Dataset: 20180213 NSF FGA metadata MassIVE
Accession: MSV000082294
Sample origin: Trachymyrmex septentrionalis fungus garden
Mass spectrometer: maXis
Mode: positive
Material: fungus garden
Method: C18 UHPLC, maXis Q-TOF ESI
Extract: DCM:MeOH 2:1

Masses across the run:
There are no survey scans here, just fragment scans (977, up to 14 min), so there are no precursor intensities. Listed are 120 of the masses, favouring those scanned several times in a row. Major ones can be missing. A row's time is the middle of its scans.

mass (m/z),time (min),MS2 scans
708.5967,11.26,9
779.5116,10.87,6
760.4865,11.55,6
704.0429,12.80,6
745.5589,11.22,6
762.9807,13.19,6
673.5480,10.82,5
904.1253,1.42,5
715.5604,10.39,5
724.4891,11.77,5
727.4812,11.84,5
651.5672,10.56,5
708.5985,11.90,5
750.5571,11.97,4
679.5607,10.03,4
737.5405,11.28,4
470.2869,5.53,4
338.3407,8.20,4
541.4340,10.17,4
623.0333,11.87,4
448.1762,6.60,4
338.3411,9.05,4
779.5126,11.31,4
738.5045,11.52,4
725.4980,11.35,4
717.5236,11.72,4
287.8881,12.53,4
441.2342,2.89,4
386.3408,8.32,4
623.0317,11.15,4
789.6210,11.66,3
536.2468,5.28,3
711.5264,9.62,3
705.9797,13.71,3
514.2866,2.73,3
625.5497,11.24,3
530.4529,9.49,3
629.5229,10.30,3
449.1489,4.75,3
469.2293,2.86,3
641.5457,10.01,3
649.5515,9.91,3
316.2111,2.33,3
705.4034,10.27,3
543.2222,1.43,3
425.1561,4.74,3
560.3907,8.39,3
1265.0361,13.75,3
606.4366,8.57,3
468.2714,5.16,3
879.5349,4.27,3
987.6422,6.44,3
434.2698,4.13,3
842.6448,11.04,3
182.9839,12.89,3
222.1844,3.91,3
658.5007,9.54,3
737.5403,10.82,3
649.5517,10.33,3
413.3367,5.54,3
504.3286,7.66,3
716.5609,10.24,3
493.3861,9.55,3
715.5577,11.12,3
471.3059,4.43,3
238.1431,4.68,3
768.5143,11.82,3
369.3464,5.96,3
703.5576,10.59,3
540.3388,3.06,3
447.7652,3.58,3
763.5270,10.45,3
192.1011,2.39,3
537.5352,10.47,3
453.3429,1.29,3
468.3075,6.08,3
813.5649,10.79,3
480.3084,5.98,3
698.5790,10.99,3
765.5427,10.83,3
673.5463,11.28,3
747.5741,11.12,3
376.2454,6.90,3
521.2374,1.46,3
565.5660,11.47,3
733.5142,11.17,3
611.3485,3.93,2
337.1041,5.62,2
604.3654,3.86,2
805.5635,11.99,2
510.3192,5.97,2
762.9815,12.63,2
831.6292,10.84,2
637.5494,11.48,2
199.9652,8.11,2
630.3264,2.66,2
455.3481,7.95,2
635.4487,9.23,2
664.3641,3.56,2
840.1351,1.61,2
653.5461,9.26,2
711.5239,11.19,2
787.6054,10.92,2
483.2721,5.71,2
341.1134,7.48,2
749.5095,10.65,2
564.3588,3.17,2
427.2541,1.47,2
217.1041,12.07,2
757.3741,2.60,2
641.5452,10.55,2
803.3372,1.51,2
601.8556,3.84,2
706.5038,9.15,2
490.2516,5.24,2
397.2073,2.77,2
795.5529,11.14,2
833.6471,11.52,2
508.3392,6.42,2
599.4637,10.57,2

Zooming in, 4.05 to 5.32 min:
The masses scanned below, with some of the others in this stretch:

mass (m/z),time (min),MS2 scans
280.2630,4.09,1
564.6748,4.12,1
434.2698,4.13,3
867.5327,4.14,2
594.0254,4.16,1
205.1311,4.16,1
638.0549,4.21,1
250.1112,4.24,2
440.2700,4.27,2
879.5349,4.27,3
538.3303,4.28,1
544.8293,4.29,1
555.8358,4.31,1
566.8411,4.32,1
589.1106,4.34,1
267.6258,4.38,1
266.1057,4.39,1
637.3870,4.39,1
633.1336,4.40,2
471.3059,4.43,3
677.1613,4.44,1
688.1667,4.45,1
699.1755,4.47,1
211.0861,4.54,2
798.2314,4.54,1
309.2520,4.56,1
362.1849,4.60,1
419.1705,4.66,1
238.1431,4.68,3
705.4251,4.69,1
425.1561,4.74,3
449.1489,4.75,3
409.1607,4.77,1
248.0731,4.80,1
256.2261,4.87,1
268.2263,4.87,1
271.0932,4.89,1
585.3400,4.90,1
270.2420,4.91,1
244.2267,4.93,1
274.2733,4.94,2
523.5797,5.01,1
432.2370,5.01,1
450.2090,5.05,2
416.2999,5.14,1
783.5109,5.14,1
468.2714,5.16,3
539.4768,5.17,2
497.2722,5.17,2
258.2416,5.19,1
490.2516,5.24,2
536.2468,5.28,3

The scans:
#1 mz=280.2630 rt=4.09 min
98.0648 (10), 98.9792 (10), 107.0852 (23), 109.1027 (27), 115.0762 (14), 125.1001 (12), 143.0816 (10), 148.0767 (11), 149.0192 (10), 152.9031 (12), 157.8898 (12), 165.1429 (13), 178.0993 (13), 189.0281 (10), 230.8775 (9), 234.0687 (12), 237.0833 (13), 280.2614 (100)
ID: Ion formula probably C18H34NO+.

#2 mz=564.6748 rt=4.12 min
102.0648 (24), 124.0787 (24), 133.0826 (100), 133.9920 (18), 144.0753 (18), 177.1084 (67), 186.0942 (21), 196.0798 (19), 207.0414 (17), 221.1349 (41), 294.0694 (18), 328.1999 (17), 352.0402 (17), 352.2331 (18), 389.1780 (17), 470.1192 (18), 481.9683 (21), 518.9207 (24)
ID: Low-mass fragments fit 144.0753 C5H10N3O2+, 102.0648 C3H8N3O+. No confident formula. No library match.

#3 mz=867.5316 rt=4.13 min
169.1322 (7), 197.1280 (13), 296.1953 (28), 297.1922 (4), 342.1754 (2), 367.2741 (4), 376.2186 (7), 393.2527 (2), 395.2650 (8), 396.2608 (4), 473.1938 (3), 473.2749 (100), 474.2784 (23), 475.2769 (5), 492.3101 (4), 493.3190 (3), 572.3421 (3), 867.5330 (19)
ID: C45H71N8O9+; most likely C45H70N8O9 as [M+H]+. No structure assigned. (p = 0.80)

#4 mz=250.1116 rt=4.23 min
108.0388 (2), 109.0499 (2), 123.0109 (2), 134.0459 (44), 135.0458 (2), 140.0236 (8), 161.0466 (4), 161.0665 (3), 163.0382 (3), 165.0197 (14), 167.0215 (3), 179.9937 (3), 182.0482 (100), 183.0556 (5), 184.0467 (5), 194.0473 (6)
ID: Neutral losses: C5H8 to 182.0482. No confident formula. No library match.

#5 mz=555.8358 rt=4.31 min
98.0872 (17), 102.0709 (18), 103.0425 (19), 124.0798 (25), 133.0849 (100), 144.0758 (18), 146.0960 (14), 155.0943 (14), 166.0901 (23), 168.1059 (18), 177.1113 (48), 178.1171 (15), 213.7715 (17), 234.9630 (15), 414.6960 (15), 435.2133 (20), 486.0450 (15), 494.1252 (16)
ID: Low-mass fragments fit 146.0960 C10H12N+. No confident formula. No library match.

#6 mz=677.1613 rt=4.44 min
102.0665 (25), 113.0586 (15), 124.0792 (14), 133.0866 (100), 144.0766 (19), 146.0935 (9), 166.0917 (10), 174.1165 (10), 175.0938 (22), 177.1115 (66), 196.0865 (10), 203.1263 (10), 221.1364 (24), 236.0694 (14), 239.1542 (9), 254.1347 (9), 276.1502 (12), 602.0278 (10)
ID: No confident formula. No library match.

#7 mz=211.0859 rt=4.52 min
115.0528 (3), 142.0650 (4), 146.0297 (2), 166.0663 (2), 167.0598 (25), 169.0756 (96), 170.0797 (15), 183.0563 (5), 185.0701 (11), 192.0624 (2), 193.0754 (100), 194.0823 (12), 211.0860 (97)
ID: C13H10N2O, seen as [M+H]+. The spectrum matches 1-acetyl beta carboline, c1(C(C)=O)nccc2c1[nH]c1ccccc12 (MSI level 2).

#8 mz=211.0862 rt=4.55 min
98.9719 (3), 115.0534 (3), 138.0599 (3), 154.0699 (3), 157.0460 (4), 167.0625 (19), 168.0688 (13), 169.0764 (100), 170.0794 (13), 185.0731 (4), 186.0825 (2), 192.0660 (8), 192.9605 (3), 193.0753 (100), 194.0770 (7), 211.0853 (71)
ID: C13H10N2O, seen as [M+H]+. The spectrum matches 1-acetyl beta carboline, CC(=O)c1nccc2c1[nH]c1ccccc12 (MSI level 2).

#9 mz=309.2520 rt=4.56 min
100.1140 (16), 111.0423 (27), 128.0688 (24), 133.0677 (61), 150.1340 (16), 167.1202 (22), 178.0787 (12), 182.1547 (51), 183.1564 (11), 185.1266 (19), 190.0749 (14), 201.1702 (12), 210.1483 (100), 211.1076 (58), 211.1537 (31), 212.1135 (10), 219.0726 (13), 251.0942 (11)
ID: C18H33N2O2+; most likely C18H32N2O2 as [M+H]+. No structure assigned. Much of the strong signal is not assigned to this ion.

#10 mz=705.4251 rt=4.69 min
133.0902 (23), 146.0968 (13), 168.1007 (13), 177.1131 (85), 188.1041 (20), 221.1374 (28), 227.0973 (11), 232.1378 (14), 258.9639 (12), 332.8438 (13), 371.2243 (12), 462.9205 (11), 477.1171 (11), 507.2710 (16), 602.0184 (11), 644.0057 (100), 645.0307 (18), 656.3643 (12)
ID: Ion formula probably C32H65O16+. Much of the strong signal is not assigned to this ion.

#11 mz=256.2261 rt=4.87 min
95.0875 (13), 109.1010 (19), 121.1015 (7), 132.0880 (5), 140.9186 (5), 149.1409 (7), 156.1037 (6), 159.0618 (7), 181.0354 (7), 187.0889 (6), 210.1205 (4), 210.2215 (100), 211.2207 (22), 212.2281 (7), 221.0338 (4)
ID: Neutral losses: CH2O2 to 210.2215. Low-mass fragments fit 109.1010 C8H13+. Ranked ion formulas (unconfirmed): C15H30NO2+, score 0.43. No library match.

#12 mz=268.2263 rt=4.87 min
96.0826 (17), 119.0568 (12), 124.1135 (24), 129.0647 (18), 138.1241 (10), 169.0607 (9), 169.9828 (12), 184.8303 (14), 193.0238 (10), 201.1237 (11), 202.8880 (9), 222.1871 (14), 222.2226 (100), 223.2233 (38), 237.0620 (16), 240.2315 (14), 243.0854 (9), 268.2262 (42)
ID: Neutral losses: CO to 240.2315. Ion formula C16H30NO2+; adduct and structure open.

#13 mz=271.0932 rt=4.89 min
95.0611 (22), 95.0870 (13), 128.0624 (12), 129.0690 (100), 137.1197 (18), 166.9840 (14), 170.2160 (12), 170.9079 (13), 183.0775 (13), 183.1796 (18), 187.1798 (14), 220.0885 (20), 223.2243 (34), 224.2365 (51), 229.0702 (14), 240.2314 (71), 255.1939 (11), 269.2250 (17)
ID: Ion formula probably C14H16NaO4+. Much of the strong signal is not assigned to this ion.

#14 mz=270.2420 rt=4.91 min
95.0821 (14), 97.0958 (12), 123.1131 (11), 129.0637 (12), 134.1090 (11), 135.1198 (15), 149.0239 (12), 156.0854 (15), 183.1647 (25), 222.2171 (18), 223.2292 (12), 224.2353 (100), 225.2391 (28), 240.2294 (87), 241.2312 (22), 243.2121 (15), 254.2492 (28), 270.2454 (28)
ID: Neutral losses: CH2O2 to 224.2353. C16H32NO2+; most likely C16H31NO2 as [M+H]+. No structure assigned.

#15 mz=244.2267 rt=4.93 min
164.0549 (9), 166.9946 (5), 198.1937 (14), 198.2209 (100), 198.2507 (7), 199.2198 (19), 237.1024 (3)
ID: Ion formula C14H30NO2+; adduct and structure open. (p = 0.98) Likely class: Carboxylic acids and derivatives.

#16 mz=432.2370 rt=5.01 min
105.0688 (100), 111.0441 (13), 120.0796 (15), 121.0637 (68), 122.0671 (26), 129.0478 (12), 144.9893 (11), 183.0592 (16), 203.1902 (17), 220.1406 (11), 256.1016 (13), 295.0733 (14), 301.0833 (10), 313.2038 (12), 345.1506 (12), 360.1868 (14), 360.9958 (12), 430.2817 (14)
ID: Ion formula probably C24H34NO6+. (p = 0.60)

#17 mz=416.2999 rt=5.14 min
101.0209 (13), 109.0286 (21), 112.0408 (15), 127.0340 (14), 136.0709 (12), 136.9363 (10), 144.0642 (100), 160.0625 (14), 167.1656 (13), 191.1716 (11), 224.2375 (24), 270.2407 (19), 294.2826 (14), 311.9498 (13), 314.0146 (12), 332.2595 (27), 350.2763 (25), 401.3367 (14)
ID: Neutral losses: C6H10O4 to 270.2407. Ion formula probably C22H42NO6+. (p = 0.84)

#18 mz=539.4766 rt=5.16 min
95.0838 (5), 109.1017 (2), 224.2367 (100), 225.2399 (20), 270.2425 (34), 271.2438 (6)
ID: Ion formula C32H63N2O4+; adduct and structure open. (p = 1.00).
Structure candidates for C16H31NO2 [2M+H]+, most likely first:
- 2-aminohexadec-9-enoic acid, CCCCCCC=CCCCCCCC(N)C(=O)O: 19%
- 6-decylpiperidine-2-carboxylic acid, CCCCCCCCCCC1CCCC(C(=O)O)N1: 10%
- 1-aminocyclopentadecane-1-carboxylic acid, NC1(C(=O)O)CCCCCCCCCCCCCC1: 6%
- CCCCCCCCCCCC1CCC(C(=O)O)N1 (in silico): 3%
- not listed: 62%

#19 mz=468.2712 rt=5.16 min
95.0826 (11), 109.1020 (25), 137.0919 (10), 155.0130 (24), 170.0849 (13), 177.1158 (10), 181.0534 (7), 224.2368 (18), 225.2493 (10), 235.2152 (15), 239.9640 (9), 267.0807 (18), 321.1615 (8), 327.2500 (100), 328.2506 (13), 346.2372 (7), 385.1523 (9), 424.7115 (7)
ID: Neutral losses: C2H8NO4P to 327.2500. C21H43NO8P+; most likely C21H42NO8P as [M+H]+. No structure assigned. (p = 0.85) Likely class: Glycerophospholipids.

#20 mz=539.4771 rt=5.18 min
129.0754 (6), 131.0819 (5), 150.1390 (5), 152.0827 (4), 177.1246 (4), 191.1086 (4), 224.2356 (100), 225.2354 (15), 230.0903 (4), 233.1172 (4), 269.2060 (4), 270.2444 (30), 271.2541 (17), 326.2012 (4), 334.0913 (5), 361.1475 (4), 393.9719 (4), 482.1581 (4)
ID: Ion formula probably C32H63N2O4+. (p = 0.64)

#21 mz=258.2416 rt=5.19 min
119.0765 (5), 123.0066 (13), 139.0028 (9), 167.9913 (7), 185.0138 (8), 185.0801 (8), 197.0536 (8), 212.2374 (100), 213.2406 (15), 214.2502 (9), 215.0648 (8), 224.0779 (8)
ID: Ion formula C15H32NO2+; adduct and structure open. (p = 0.94). Likely class: Carboxylic acids and derivatives.
Structure candidates for C15H31NO2 [M+H]+, most likely first:
- 2-(propylamino)dodecanoic acid, CCCCCCCCCCC(NCCC)C(=O)O: 7%
- 2-(undecylamino)butanoic acid, CCCCCCCCCCCNC(CC)C(=O)O: 5%
- 2-(decylamino)pentanoic acid, CCCCCCCCCCNC(CCC)C(=O)O: 5%
- not listed: 83%

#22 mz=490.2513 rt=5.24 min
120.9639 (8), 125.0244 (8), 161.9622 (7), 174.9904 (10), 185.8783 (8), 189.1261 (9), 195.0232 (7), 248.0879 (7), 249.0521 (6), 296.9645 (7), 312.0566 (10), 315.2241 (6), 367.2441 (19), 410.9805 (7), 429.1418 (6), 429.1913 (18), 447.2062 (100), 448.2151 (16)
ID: Ion formula probably C21H42NNaO8P+. Much of the strong signal is not assigned to this ion.

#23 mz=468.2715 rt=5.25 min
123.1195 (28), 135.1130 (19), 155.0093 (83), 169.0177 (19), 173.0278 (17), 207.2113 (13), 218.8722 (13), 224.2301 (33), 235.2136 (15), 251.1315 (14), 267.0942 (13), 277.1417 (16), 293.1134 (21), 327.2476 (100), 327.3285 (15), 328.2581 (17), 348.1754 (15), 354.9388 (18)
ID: Ion formula probably C21H43NO8P+.

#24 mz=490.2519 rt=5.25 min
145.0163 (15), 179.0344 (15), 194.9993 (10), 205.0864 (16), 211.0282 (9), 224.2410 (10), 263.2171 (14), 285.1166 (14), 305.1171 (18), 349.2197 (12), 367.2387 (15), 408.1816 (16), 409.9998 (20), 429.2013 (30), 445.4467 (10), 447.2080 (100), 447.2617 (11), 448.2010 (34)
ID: A weak lead: PE 16:0, C21H42NO8P, [M+Na]+. This ion alone may not settle the call. (p = 0.54)

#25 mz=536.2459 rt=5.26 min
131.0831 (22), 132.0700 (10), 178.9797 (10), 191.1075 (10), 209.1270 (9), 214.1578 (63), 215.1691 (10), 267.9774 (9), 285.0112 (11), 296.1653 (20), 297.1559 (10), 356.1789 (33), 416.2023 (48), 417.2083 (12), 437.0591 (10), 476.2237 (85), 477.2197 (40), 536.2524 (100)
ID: Neutral losses: C2H4O2 to 476.2237. No confident formula. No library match.

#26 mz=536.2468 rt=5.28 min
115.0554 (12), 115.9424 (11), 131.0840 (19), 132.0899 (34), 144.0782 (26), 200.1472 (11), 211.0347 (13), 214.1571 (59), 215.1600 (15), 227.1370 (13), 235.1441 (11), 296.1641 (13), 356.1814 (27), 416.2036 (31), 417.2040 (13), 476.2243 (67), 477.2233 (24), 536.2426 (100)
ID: Neutral losses: C2H4O2 to 476.2243, C6H12O6 to 356.1814. No confident formula. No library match.

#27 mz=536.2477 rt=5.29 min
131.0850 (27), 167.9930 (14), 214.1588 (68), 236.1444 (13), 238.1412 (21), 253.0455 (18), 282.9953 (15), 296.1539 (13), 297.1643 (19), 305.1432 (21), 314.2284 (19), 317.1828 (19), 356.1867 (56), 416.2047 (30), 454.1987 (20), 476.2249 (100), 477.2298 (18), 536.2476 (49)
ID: Neutral losses: C2H4O2 to 476.2249, C6H12O6 to 356.1867. Low-mass fragments fit 131.0850 C10H11+. No confident formula. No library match.

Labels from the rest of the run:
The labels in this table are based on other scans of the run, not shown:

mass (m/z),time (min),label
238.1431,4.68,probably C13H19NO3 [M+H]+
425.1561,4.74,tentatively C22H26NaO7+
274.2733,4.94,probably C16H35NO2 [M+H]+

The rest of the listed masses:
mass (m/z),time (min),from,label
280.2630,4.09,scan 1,tentatively C18H34NO+
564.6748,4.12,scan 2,no label
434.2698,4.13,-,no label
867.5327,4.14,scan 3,probably C45H70N8O9 [M+H]+
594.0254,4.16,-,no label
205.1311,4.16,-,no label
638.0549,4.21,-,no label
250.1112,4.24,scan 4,no label
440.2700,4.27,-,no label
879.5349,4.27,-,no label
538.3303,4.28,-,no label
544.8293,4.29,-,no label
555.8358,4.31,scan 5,no label
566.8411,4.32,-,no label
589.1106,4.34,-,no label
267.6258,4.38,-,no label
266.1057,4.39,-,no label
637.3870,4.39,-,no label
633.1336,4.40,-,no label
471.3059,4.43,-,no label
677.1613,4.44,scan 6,no label
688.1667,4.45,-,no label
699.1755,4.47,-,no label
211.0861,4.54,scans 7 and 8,"putatively 1-acetyl beta carboline, C13H10N2O [M+H]+"
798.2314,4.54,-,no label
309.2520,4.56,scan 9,probably C18H32N2O2 [M+H]+ (the spectrum may be mixed)
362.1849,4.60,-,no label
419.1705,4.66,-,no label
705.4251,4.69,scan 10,tentatively C32H65O16+ (the spectrum may be mixed)
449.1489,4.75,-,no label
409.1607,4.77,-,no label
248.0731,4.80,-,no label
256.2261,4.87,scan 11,no label
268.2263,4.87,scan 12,probably C16H30NO2+
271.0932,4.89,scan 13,tentatively C14H16NaO4+ (the spectrum may be mixed)
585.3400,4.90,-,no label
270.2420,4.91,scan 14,probably C16H31NO2 [M+H]+
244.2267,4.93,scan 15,C14H30NO2+
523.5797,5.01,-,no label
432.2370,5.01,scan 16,tentatively C24H34NO6+
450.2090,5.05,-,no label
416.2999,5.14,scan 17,tentatively C22H42NO6+
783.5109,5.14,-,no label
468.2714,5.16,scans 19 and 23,probably C21H42NO8P [M+H]+
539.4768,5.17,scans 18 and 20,C32H63N2O4+
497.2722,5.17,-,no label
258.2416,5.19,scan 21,C15H32NO2+
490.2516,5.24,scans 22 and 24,"tentatively PE 16:0, C21H42NO8P [M+Na]+"
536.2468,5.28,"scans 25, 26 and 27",no label